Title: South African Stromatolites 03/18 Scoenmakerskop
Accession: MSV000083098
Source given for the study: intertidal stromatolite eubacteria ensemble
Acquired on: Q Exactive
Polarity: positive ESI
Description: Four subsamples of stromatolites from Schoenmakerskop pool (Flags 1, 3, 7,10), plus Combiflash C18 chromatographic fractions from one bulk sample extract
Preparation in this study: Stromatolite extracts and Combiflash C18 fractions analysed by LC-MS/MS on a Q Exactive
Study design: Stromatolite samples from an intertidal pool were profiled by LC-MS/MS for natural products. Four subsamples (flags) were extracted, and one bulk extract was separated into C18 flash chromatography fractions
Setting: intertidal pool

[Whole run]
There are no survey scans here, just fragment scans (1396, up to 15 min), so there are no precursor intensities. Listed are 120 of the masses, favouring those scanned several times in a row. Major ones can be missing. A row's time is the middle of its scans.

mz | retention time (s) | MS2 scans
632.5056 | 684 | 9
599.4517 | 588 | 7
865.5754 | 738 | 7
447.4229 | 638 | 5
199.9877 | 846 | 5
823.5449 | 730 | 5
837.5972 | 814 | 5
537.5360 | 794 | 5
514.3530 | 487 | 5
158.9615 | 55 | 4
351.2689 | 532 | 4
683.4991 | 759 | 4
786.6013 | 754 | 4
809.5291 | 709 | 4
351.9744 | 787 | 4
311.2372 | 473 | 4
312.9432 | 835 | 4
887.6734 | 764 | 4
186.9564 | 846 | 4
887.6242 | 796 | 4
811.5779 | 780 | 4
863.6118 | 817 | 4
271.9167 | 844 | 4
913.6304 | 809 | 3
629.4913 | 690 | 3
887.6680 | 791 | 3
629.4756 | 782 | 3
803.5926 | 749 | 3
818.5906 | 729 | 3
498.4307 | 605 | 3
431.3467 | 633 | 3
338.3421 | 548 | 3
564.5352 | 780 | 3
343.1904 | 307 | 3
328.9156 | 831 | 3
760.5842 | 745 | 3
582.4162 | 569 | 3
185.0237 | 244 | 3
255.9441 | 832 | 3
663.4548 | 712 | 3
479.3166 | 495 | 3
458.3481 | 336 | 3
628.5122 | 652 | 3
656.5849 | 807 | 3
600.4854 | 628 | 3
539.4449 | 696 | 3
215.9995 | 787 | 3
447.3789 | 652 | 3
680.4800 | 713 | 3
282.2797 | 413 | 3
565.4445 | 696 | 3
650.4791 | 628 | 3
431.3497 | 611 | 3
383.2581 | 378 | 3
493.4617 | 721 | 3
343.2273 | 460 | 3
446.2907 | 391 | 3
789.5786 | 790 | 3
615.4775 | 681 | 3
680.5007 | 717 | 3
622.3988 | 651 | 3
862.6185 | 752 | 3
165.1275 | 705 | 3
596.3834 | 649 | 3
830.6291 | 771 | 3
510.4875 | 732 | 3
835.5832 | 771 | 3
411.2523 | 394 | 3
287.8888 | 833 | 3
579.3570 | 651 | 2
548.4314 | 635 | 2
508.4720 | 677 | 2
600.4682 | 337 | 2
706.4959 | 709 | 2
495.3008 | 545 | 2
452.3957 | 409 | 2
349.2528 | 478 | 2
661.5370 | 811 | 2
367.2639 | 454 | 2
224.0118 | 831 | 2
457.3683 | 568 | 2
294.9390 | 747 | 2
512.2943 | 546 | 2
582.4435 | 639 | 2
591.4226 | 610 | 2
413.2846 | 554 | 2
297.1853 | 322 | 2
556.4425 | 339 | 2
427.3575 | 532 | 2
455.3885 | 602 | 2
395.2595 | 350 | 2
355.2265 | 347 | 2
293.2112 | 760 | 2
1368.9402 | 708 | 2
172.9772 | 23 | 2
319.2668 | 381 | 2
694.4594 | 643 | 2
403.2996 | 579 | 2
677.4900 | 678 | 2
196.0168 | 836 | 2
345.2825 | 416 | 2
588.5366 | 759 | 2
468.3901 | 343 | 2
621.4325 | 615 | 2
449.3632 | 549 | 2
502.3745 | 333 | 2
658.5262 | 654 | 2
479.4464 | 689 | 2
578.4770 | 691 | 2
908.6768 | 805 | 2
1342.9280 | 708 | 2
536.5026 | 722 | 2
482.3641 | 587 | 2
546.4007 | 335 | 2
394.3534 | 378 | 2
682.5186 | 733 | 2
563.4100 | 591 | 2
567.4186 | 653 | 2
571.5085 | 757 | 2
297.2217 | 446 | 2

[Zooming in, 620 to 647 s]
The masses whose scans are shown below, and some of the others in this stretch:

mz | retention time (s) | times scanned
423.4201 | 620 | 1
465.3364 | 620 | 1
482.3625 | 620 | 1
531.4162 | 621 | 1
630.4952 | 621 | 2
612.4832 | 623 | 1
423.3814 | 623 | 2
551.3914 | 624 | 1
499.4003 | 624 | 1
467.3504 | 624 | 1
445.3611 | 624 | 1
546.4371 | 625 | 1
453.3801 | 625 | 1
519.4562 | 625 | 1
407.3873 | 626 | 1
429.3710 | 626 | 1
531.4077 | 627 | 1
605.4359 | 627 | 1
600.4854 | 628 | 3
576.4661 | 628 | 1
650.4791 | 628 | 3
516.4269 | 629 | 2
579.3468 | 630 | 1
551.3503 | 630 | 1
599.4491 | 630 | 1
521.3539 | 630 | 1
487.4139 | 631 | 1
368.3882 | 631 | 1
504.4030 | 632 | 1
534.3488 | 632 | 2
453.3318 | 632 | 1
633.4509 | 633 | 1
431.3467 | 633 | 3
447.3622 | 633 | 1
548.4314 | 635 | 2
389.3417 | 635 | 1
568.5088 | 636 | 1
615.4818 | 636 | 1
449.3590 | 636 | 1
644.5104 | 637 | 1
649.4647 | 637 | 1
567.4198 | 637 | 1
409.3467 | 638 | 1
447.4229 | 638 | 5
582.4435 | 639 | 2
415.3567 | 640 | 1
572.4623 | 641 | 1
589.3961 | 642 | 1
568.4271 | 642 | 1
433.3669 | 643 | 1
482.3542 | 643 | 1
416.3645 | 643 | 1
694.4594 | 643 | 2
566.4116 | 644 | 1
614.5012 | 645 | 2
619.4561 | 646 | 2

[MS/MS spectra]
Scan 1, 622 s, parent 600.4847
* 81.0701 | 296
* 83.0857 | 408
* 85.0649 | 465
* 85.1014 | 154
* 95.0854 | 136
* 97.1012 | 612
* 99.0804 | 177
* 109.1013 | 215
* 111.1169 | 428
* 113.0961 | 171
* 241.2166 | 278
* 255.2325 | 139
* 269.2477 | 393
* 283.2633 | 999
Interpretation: Ion formula probably C34H66NO7+.
Fragment ions: 283.2633: C18H35O2+ | 269.2477: C17H33O2+ | 255.2325: C16H31O2+ | 241.2166: C15H29O2+ | 113.0961: C7H13O+ | 111.1169: C8H15+ | 109.1013: C8H13+ | 99.0804: C6H11O+ | 97.1012: C7H13+ | 95.0854: C7H11+ | 85.1014: C6H13+ | 85.0649: C5H9O+ | 83.0857: C6H11+ | 81.0701: C6H9+

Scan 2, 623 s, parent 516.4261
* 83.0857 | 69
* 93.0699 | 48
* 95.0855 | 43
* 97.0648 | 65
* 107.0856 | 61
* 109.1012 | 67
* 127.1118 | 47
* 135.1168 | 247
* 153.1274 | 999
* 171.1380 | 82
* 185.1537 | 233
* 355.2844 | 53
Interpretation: C29H58NO6+; most likely C29H54O6 as [M+NH4]+. No structure assigned. Likely class: Fatty Acyls.
Fragment ions: 355.2844: C21H39O4+ (C8H19NO2 lost) | 185.1537: C11H21O2+ | 171.1380: C10H19O2+ | 153.1274: C10H17O+ | 135.1168: C10H15+ | 127.1118: C8H15O+ | 109.1012: C8H13+ | 107.0856: C8H11+ | 97.0648: C6H9O+ | 95.0855: C7H11+ | 93.0699: C7H9+ | 83.0857: C6H11+

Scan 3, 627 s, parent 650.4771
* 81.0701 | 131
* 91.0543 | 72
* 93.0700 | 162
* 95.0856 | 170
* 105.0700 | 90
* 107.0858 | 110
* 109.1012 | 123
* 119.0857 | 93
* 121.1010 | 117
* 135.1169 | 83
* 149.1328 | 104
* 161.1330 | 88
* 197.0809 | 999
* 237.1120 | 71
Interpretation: Formula candidates: C34H69NO8P+ 0.61; C41H64NO5+ 0.15. The first would be C34H68NO8P as [M+H]+. Assuming C34H69NO8P+: peaks explained: 237.1120 C13H17O4+, 197.0809 C10H13O4+, 161.1330 C12H17+, 149.1328 C11H17+, 135.1169 C10H15+, 119.0857 C9H11+, 109.1012 C8H13+, 107.0858 C8H11+, 105.0700 C8H9+, 95.0856 C7H11+, 93.0700 C7H9+, 91.0543 C7H7+, 81.0701 C6H9+.

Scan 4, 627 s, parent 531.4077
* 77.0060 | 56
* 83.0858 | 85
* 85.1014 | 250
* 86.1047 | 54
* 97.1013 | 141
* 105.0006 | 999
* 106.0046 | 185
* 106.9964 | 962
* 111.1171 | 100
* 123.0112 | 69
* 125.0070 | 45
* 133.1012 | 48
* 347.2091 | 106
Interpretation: C30H59O5S+; most likely C30H58O5S as [M+H]+. No structure assigned.
Candidates for C30H58O5S [M+H]+, with the chance of each: Didodecyl 3,3'-sulphinylbispropionate, CCCCCCCCCCCCOC(=O)CC[S+]([O-])CCC(=O)OCCCCCCCCCCCC 27% | CCCCCCCCCCCCOC(=O)CCSCCC(=O)OCCCCCCCCCCCCO (in silico) 6% | other 67%
Fragment ions: 133.1012: C10H13+ | 123.0112: C3H7O3S+ | 111.1171: C8H15+ | 105.0006: C3H5O2S+ | 97.1013: C7H13+ | 85.1014: C6H13+ | 83.0858: C6H11+ | 77.0060: C2H5OS+

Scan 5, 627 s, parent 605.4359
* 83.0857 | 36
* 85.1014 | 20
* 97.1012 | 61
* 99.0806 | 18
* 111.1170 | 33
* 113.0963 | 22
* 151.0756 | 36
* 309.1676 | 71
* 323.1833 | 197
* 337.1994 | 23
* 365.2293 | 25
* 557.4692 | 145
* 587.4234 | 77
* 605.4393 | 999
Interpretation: Mass differences fit H2O to 587.4234. Low-mass fragments fit 113.0963 C7H13O+, 111.1170 C8H15+, 99.0806 C6H11O+, 97.1012 C7H13+, 85.1014 C6H13+, 83.0857 C6H11+.

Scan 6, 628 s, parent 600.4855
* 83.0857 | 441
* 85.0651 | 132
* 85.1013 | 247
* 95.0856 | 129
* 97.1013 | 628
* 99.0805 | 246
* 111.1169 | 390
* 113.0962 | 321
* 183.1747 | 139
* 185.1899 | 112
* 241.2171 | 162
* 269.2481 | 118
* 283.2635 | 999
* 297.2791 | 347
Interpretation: Ion formula probably C34H66NO7+.
Fragment ions: 297.2791: C19H37O2+ | 283.2635: C18H35O2+ | 269.2481: C17H33O2+ | 241.2171: C15H29O2+ | 185.1899: C12H25O+ | 183.1747: C12H23O+ | 113.0962: C7H13O+ | 111.1169: C8H15+ | 99.0805: C6H11O+ | 97.1013: C7H13+ | 95.0856: C7H11+ | 85.1013: C6H13+ | 85.0651: C5H9O+ | 83.0857: C6H11+

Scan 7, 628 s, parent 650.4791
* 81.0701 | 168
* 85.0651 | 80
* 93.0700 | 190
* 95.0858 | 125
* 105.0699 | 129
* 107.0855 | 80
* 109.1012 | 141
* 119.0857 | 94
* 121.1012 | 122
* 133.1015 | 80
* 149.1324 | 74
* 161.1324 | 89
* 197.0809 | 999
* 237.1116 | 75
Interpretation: Formula candidates: C41H64NO5+ 0.64. Assuming C41H64NO5+: assigned ions: 237.1116 C13H17O4+, 197.0809 C10H13O4+, 161.1324 C12H17+, 149.1324 C11H17+, 133.1015 C10H13+, 119.0857 C9H11+, 109.1012 C8H13+, 107.0855 C8H11+, 105.0699 C8H9+, 95.0858 C7H11+, 93.0700 C7H9+, 85.0651 C5H9O+, 81.0701 C6H9+.

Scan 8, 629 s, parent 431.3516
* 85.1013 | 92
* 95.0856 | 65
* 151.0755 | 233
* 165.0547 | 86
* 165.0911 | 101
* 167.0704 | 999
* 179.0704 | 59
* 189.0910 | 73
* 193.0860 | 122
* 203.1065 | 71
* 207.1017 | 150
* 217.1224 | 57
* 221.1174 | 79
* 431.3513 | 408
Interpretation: Ion formula C28H47O3+; adduct and structure open. Likely class: Prenol lipids.
Fragment ions: 431.3513: C28H47O3+ (precursor) | 221.1174: C13H17O3+ | 217.1224: C14H17O2+ | 207.1017: C12H15O3+ | 203.1065: C13H15O2+ | 193.0860: C11H13O3+ | 189.0910: C12H13O2+ | 179.0704: C10H11O3+ | 167.0704: C9H11O3+ | 165.0911: C10H13O2+ | 165.0547: C9H9O3+ | 151.0755: C9H11O2+ | 95.0856: C7H11+ | 85.1013: C6H13+

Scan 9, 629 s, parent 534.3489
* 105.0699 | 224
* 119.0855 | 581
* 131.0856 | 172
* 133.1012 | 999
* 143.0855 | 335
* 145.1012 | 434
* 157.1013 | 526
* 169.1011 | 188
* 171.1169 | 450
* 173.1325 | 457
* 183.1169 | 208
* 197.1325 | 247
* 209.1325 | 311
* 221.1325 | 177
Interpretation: Low-mass fragments fit 173.1325 C13H17+, 171.1169 C13H15+, 169.1011 C13H13+, 157.1013 C12H13+, 145.1012 C11H13+, 143.0855 C11H11+, 133.1012 C10H13+, 131.0856 C10H11+, 119.0855 C9H11+, 105.0699 C8H9+.

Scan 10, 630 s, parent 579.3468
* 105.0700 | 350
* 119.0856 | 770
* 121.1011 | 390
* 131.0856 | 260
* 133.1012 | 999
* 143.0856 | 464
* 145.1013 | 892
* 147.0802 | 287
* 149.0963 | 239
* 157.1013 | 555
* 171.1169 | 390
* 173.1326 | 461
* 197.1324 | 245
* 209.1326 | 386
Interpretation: Formula candidates: C39H47O4+ 0.55. Assuming C39H47O4+: peaks explained: 209.1326 C16H17+, 197.1324 C15H17+, 173.1326 C13H17+, 171.1169 C13H15+, 157.1013 C12H13+, 149.0963 C10H13O+, 147.0802 C10H11O+, 145.1013 C11H13+, 143.0856 C11H11+, 133.1012 C10H13+, 131.0856 C10H11+, 119.0856 C9H11+, 105.0700 C8H9+.

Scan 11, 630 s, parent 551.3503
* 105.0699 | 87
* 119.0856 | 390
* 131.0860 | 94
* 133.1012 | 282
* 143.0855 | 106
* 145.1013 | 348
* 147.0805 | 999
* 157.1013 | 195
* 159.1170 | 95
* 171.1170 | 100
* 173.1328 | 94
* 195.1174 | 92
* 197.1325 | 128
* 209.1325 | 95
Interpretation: Formula candidates: C31H52O6P+ 0.53. The first would be C31H51O6P as [M+H]+. Assuming C31H52O6P+: fragments: 209.1325 C16H17+, 197.1325 C15H17+, 195.1174 C15H15+, 173.1328 C13H17+, 171.1170 C13H15+, 159.1170 C12H15+, 157.1013 C12H13+, 147.0805 C10H11O+, 145.1013 C11H13+, 143.0855 C11H11+, 133.1012 C10H13+, 131.0860 C10H11+, 119.0856 C9H11+, 105.0699 C8H9+.

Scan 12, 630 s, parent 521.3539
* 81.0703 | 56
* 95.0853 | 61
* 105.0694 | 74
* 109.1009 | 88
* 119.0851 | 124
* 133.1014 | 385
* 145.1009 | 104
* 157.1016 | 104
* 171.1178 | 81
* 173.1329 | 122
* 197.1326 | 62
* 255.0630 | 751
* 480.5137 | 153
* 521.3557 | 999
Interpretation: Low-mass fragments fit 173.1329 C13H17+, 171.1178 C13H15+, 157.1016 C12H13+, 145.1009 C11H13+, 133.1014 C10H13+, 119.0851 C9H11+, 109.1009 C8H13+, 105.0694 C8H9+, 95.0853 C7H11+, 81.0703 C6H9+.

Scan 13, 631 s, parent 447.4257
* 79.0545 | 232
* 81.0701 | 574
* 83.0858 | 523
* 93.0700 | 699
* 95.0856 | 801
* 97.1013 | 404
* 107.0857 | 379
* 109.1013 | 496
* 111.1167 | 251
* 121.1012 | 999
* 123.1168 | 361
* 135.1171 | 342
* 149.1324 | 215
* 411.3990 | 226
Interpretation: Low-mass fragments fit 149.1324 C11H17+, 135.1171 C10H15+, 123.1168 C9H15+, 111.1167 C8H15+, 109.1013 C8H13+, 107.0857 C8H11+, 97.1013 C7H13+, 95.0856 C7H11+, 93.0700 C7H9+, 83.0858 C6H11+, 81.0701 C6H9+, 79.0545 C6H7+.

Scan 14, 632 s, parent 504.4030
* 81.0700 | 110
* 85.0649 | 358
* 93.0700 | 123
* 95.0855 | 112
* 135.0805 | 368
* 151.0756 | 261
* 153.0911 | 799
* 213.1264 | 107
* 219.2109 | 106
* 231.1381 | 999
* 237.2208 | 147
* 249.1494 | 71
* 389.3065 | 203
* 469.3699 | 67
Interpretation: C31H54NO4+; most likely C31H50O4 as [M+NH4]+. No structure assigned.
Fragment ions: 469.3699: C31H49O3+ (H2O + NH3 lost) | 389.3065: C25H41O3+ (C6H13NO lost) | 249.1494: C15H21O3+ | 237.2208: C16H29O+ | 231.1381: C15H19O2+ | 219.2109: C16H27+ | 153.0911: C9H13O2+ | 151.0756: C9H11O2+ | 135.0805: C9H11O+ | 95.0855: C7H11+ | 93.0700: C7H9+ | 85.0649: C5H9O+ | 81.0700: C6H9+

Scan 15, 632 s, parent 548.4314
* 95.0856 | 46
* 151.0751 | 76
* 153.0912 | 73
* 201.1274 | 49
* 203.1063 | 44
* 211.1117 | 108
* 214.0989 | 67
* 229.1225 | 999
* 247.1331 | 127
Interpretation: Ion formula C33H58NO5+; adduct and structure open.
Fragment ions: 247.1331: C15H19O3+ | 229.1225: C15H17O2+ | 211.1117: C15H15O+ | 203.1063: C13H15O2+ | 201.1274: C14H17O+ | 153.0912: C9H13O2+ | 151.0751: C9H11O2+ | 95.0856: C7H11+

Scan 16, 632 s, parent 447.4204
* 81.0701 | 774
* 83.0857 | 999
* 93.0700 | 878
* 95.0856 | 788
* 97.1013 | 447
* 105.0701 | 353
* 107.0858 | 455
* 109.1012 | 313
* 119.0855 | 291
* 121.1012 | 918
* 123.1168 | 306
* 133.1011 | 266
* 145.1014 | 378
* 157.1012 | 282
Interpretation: Ion formula probably C30H55O2+.
Fragment ions: 157.1012: C12H13+ | 145.1014: C11H13+ | 133.1011: C10H13+ | 123.1168: C9H15+ | 119.0855: C9H11+ | 109.1012: C8H13+ | 107.0858: C8H11+ | 105.0701: C8H9+ | 97.1013: C7H13+ | 95.0856: C7H11+ | 93.0700: C7H9+ | 83.0857: C6H11+ | 81.0701: C6H9+

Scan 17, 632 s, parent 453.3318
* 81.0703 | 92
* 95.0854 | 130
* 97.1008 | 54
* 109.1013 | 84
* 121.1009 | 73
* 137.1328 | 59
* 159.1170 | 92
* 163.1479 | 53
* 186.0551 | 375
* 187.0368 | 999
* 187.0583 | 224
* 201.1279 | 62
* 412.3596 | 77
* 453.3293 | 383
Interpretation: Low-mass fragments fit 163.1479 C12H19+, 159.1170 C12H15+, 137.1328 C10H17+, 109.1013 C8H13+, 97.1008 C7H13+, 95.0854 C7H11+, 81.0703 C6H9+.

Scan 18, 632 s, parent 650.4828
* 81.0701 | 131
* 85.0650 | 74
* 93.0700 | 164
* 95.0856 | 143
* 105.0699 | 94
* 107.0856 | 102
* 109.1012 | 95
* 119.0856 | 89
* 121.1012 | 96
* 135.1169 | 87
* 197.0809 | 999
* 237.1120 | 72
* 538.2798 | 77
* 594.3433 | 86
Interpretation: Low-mass fragments fit 135.1169 C10H15+, 119.0856 C9H11+, 109.1012 C8H13+, 107.0856 C8H11+, 105.0699 C8H9+, 95.0856 C7H11+, 93.0700 C7H9+, 85.0650 C5H9O+, 81.0701 C6H9+. Formula candidates: C34H68NO10+ 0.10.

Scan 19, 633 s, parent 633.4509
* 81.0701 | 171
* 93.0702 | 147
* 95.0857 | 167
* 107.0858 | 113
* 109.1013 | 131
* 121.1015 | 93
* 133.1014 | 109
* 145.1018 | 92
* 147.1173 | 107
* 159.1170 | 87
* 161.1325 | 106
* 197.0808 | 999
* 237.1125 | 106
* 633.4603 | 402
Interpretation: Formula candidates: C41H61O5+ 0.72. The first would be C41H60O5 as [M+H]+. Assuming C41H61O5+: fragments: 237.1125 C13H17O4+, 197.0808 C10H13O4+, 161.1325 C12H17+, 159.1170 C12H15+, 147.1173 C11H15+, 145.1018 C11H13+, 133.1014 C10H13+, 109.1013 C8H13+, 107.0858 C8H11+, 95.0857 C7H11+, 93.0702 C7H9+, 81.0701 C6H9+.

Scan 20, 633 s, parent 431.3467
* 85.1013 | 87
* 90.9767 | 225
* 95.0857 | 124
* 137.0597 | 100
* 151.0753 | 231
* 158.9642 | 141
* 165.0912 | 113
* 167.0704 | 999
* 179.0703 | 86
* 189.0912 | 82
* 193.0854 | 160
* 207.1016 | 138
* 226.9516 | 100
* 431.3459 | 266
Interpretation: Low-mass fragments fit 95.0857 C7H11+, 85.1013 C6H13+. Formula candidates: C23H47N2O5+ 0.14.

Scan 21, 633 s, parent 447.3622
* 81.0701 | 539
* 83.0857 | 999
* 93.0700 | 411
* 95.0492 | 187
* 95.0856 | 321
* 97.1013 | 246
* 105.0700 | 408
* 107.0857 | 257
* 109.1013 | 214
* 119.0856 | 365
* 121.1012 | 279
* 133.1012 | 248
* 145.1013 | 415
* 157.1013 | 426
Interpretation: Best formula C30H48O as [M+Na]+; not identified further.
Fragment ions: 157.1013: C12H13+ | 145.1013: C11H13+ | 133.1012: C10H13+ | 119.0856: C9H11+ | 109.1013: C8H13+ | 107.0857: C8H11+ | 105.0700: C8H9+ | 97.1013: C7H13+ | 95.0856: C7H11+ | 95.0492: C6H7O+ | 93.0700: C7H9+ | 83.0857: C6H11+ | 81.0701: C6H9+

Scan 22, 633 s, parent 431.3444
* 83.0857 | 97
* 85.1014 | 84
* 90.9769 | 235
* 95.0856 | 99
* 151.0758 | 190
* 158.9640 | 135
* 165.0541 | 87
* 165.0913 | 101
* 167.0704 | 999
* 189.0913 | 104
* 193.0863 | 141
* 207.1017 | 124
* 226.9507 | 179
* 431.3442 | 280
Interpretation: Low-mass fragments fit 95.0856 C7H11+, 85.1014 C6H13+, 83.0857 C6H11+.

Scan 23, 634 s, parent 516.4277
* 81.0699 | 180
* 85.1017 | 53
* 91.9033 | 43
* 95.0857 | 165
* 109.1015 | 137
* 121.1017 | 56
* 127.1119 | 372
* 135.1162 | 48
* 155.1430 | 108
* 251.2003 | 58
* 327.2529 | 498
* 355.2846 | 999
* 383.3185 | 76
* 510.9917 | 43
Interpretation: C29H58NO6+; most likely C29H54O6 as [M+NH4]+. No structure assigned. Likely class: Glycerolipids.
Fragment ions: 355.2846: C21H39O4+ (C8H19NO2 lost) | 327.2529: C19H35O4+ (C10H23NO2 lost) | 251.2003: C16H27O2+ | 155.1430: C10H19O+ | 135.1162: C10H15+ | 127.1119: C8H15O+ | 109.1015: C8H13+ | 95.0857: C7H11+ | 85.1017: C6H13+ | 81.0699: C6H9+

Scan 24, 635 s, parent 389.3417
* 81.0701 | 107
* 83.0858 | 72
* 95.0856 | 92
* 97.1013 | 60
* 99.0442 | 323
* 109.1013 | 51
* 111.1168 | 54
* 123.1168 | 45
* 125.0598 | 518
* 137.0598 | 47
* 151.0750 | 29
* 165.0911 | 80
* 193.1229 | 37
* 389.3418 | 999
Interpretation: Ion formula C26H45O2+; adduct and structure open.
Fragment ions: 389.3418: C26H45O2+ (precursor) | 193.1229: C12H17O2+ (C14H28 lost) | 165.0911: C10H13O2+ | 151.0750: C9H11O2+ | 137.0598: C8H9O2+ | 125.0598: C7H9O2+ | 123.1168: C9H15+ | 111.1168: C8H15+ | 109.1013: C8H13+ | 99.0442: C5H7O2+ | 97.1013: C7H13+ | 95.0856: C7H11+ | 83.0858: C6H11+ | 81.0701: C6H9+

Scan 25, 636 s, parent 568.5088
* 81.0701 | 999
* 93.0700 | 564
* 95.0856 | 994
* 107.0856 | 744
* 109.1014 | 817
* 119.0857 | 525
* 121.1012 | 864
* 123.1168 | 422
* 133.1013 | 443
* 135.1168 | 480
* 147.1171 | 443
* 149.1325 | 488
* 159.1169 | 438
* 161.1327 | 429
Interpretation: Ion formula probably C38H66NO2+.
Fragment ions: 161.1327: C12H17+ | 159.1169: C12H15+ | 149.1325: C11H17+ | 147.1171: C11H15+ | 135.1168: C10H15+ | 133.1013: C10H13+ | 123.1168: C9H15+ | 119.0857: C9H11+ | 109.1014: C8H13+ | 107.0856: C8H11+ | 95.0856: C7H11+ | 93.0700: C7H9+ | 81.0701: C6H9+

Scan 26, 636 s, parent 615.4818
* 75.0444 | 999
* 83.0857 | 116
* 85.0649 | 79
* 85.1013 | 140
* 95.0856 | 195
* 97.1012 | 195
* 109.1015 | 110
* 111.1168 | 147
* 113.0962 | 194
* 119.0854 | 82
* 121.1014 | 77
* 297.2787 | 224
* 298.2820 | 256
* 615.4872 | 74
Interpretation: Low-mass fragments fit 119.0854 C9H11+, 113.0962 C7H13O+, 111.1168 C8H15+, 109.1015 C8H13+, 97.1012 C7H13+, 95.0856 C7H11+, 85.1013 C6H13+, 85.0649 C5H9O+, 83.0857 C6H11+, 75.0444 C3H7O2+. Formula candidates: C35H67O8+ 0.23.

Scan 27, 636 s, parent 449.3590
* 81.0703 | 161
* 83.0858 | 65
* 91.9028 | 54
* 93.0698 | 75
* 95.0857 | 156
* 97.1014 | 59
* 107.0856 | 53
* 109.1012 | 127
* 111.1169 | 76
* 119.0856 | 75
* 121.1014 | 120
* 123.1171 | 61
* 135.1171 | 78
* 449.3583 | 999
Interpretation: Low-mass fragments fit 135.1171 C10H15+, 123.1171 C9H15+, 119.0856 C9H11+, 111.1169 C8H15+, 109.1012 C8H13+, 107.0856 C8H11+, 97.1014 C7H13+, 95.0857 C7H11+, 93.0698 C7H9+, 83.0858 C6H11+, 81.0703 C6H9+. Formula candidates: C23H49N2O6+ 0.14.

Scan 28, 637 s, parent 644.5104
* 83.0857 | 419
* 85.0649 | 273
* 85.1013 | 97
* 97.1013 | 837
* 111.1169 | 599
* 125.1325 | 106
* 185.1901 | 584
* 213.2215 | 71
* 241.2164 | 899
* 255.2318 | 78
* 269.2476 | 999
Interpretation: C36H70NO8+; most likely C36H66O8 as [M+NH4]+. No structure assigned.
Fragment ions: 269.2476: C17H33O2+ | 255.2318: C16H31O2+ | 241.2164: C15H29O2+ | 213.2215: C14H29O+ | 185.1901: C12H25O+ | 125.1325: C9H17+ | 111.1169: C8H15+ | 97.1013: C7H13+ | 85.1013: C6H13+ | 85.0649: C5H9O+ | 83.0857: C6H11+

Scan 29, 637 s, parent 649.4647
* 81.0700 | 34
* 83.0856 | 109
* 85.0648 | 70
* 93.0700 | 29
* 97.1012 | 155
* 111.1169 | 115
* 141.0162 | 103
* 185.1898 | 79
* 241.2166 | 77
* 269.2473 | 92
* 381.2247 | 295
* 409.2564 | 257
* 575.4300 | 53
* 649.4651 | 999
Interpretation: Elutes with scan 28, and the two masses fit one molecule, C36H66O8, as [M+NH4]+ there and [M+Na]+ here. So this ion is probably C36H66NaO8+.
Fragment ions: 649.4651: C36H66NaO8+ (precursor) | 409.2564: C21H38NaO6+ | 381.2247: C19H34NaO6+ | 269.2473: C17H33O2+ | 241.2166: C15H29O2+ | 185.1898: C12H25O+ | 141.0162: C4H6NaO4+ | 111.1169: C8H15+ | 97.1012: C7H13+ | 93.0700: C7H9+ | 85.0648: C5H9O+ | 83.0856: C6H11+ | 81.0700: C6H9+

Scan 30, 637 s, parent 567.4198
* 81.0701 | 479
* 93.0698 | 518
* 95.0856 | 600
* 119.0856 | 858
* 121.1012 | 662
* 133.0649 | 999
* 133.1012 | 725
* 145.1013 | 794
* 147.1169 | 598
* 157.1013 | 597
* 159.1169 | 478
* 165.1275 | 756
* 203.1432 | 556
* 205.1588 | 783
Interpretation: C40H55O2+; most likely C40H54O2 as [M+H]+. No structure assigned. Likely class: Prenol lipids.
Candidates for C40H54O2 [M+H]+, with the chance of each: 3'-Hydroxyechinenone, CC(C=CC=C(C)C=CC1=C(C)CC(O)CC1(C)C)=CC=CC=C(C)C=CC=C(C)C=CC1=C(C)C(=O)CCC1(C)C 17% | 4'-hydroxyechinenone, CC(C=CC=C(C)C=CC1=C(C)C(=O)CCC1(C)C)=CC=CC=C(C)C=CC=C(C)C=CC1=C(C)C(O)CCC1(C)C 10% | CC(C=CC=C(C)C=CC1=C(C)C(=O)CCC1(C)C)=CC=CC=C(C)C=CC=C(C)C=CC1=C(C)CCC(O)C1(C)C 4% | other 69%
Fragment ions: 205.1588: C14H21O+ | 203.1432: C14H19O+ | 165.1275: C11H17O+ | 159.1169: C12H15+ | 157.1013: C12H13+ | 147.1169: C11H15+ | 145.1013: C11H13+ | 133.1012: C10H13+ | 133.0649: C9H9O+ | 119.0856: C9H11+ | 95.0856: C7H11+ | 93.0698: C7H9+ | 81.0701: C6H9+

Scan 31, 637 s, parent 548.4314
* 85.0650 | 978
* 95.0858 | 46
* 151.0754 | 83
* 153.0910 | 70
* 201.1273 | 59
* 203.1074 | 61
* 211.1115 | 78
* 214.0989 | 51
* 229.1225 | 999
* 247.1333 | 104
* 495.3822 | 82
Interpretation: C33H58NO5+; most likely C33H54O5 as [M+NH4]+. No structure assigned.
Fragment ions: 495.3822: C33H51O3+ (2 H2O + NH3 lost) | 247.1333: C15H19O3+ | 229.1225: C15H17O2+ | 211.1115: C15H15O+ | 203.1074: C13H15O2+ | 201.1273: C14H17O+ | 153.0910: C9H13O2+ | 151.0754: C9H11O2+ | 95.0858: C7H11+ | 85.0650: C5H9O+

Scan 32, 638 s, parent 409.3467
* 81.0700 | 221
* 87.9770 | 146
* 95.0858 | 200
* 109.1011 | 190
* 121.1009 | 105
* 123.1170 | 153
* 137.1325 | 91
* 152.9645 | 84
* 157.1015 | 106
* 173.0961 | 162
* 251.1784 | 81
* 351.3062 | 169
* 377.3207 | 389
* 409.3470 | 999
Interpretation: Ion formula probably C29H45O+.
Fragment ions: 409.3470: C29H45O+ (precursor) | 377.3207: C28H41+ (CH4O lost) | 351.3062: C26H39+ (C3H6O lost) | 173.0961: C12H13O+ | 157.1015: C12H13+ | 137.1325: C10H17+ | 123.1170: C9H15+ | 109.1011: C8H13+ | 95.0858: C7H11+ | 81.0700: C6H9+

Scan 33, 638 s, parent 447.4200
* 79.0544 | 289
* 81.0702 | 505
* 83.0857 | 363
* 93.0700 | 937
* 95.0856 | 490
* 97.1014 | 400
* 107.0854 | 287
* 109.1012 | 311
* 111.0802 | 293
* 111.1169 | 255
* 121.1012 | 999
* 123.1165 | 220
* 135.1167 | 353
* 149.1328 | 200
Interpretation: Ion formula probably C30H55O2+.
Fragment ions: 149.1328: C11H17+ | 135.1167: C10H15+ | 123.1165: C9H15+ | 111.1169: C8H15+ | 111.0802: C7H11O+ | 109.1012: C8H13+ | 107.0854: C8H11+ | 97.1014: C7H13+ | 95.0856: C7H11+ | 93.0700: C7H9+ | 83.0857: C6H11+ | 81.0702: C6H9+ | 79.0544: C6H7+

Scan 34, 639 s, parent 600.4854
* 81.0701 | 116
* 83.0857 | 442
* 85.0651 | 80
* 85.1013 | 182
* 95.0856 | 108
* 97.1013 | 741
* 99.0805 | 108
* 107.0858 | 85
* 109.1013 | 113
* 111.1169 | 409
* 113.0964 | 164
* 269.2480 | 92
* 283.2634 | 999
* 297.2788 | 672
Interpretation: Ion formula probably C34H66NO7+.
Fragment ions: 297.2788: C19H37O2+ | 283.2634: C18H35O2+ | 269.2480: C17H33O2+ | 113.0964: C7H13O+ | 111.1169: C8H15+ | 109.1013: C8H13+ | 107.0858: C8H11+ | 99.0805: C6H11O+ | 97.1013: C7H13+ | 95.0856: C7H11+ | 85.1013: C6H13+ | 85.0651: C5H9O+ | 83.0857: C6H11+ | 81.0701: C6H9+

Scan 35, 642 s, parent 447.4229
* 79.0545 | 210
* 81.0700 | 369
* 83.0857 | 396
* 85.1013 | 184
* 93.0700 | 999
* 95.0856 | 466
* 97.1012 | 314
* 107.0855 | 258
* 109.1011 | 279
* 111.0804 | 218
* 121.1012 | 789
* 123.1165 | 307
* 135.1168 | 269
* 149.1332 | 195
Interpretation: Ion formula probably C30H55O2+.
Fragment ions: 149.1332: C11H17+ | 135.1168: C10H15+ | 123.1165: C9H15+ | 111.0804: C7H11O+ | 109.1011: C8H13+ | 107.0855: C8H11+ | 97.1012: C7H13+ | 95.0856: C7H11+ | 93.0700: C7H9+ | 85.1013: C6H13+ | 83.0857: C6H11+ | 81.0700: C6H9+ | 79.0545: C6H7+

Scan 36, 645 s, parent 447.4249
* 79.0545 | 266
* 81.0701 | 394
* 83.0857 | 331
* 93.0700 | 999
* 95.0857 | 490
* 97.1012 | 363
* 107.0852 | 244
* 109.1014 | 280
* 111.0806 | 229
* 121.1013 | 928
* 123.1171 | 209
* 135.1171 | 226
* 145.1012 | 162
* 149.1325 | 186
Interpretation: Low-mass fragments fit 149.1325 C11H17+, 145.1012 C11H13+, 135.1171 C10H15+, 123.1171 C9H15+, 111.0806 C7H11O+, 109.1014 C8H13+, 107.0852 C8H11+, 97.1012 C7H13+, 95.0857 C7H11+, 93.0700 C7H9+, 83.0857 C6H11+, 81.0701 C6H9+, 79.0545 C6H7+.

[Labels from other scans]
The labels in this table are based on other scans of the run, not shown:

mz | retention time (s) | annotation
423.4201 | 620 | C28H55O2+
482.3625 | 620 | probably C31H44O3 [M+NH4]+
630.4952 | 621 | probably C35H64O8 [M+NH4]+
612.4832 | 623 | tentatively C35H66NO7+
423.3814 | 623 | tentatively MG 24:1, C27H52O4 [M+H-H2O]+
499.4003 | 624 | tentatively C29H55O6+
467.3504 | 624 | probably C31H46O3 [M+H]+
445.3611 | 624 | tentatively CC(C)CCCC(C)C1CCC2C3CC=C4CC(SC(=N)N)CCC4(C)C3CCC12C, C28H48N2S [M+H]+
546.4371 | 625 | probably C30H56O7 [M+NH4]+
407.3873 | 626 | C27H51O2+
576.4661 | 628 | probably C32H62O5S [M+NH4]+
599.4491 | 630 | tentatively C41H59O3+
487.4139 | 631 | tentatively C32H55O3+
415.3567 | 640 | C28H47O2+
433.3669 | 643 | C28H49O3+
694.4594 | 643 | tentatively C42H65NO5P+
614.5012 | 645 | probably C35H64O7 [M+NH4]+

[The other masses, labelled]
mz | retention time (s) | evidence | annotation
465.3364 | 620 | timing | probably [M+H]+ of the molecule that gives 482.3625 (C31H44O3)
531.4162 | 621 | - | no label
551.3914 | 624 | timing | probably [M+Na]+ of the molecule that gives 546.4371 (C30H56O7)
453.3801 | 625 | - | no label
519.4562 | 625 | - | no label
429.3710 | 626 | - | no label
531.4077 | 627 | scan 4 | probably C30H58O5S [M+H]+
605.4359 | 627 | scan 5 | no label
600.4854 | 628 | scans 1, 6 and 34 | tentatively C34H66NO7+
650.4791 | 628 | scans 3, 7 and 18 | no label
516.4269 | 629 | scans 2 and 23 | probably C29H54O6 [M+NH4]+
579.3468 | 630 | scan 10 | no label
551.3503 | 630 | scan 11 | no label
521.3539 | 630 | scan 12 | no label
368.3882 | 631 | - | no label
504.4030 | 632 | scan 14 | probably C31H50O4 [M+NH4]+
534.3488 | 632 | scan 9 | no label
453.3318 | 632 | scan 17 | no label
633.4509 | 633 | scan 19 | no label
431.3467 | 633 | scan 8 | C28H47O3+
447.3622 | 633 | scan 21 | probably C30H48O [M+Na]+
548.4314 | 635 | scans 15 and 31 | probably C33H54O5 [M+NH4]+
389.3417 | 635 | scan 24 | C26H45O2+
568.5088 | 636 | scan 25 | tentatively C38H66NO2+
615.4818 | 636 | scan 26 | no label
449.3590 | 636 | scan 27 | no label
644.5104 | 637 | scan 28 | probably C36H66O8 [M+NH4]+
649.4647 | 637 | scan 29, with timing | probably [M+Na]+ of the molecule that gives 644.5104 (C36H66O8)
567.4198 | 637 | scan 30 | probably C40H54O2 [M+H]+
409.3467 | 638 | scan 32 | tentatively C29H45O+
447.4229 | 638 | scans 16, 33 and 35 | tentatively C30H55O2+
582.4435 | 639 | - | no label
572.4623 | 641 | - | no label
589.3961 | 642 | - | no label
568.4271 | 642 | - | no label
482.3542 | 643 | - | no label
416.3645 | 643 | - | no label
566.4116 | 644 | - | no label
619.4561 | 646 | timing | probably [M+Na]+ of the molecule that gives 614.5012 (C35H64O7)

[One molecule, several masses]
- At 620 s, 2 masses probably come from one molecule, C31H44O3: 482.3625 [M+NH4]+ and 465.3364 [M+H]+.
- At 625 s, 2 masses probably come from one molecule, C30H56O7: 546.4371 [M+NH4]+ and 551.3914 [M+Na]+.
- At 637 s, 2 masses probably come from one molecule, C36H66O8: 644.5104 [M+NH4]+ and 649.4647 [M+Na]+.
- At 645 s, 2 masses probably come from one molecule, C35H64O7: 614.5012 [M+NH4]+ and 619.4561 [M+Na]+.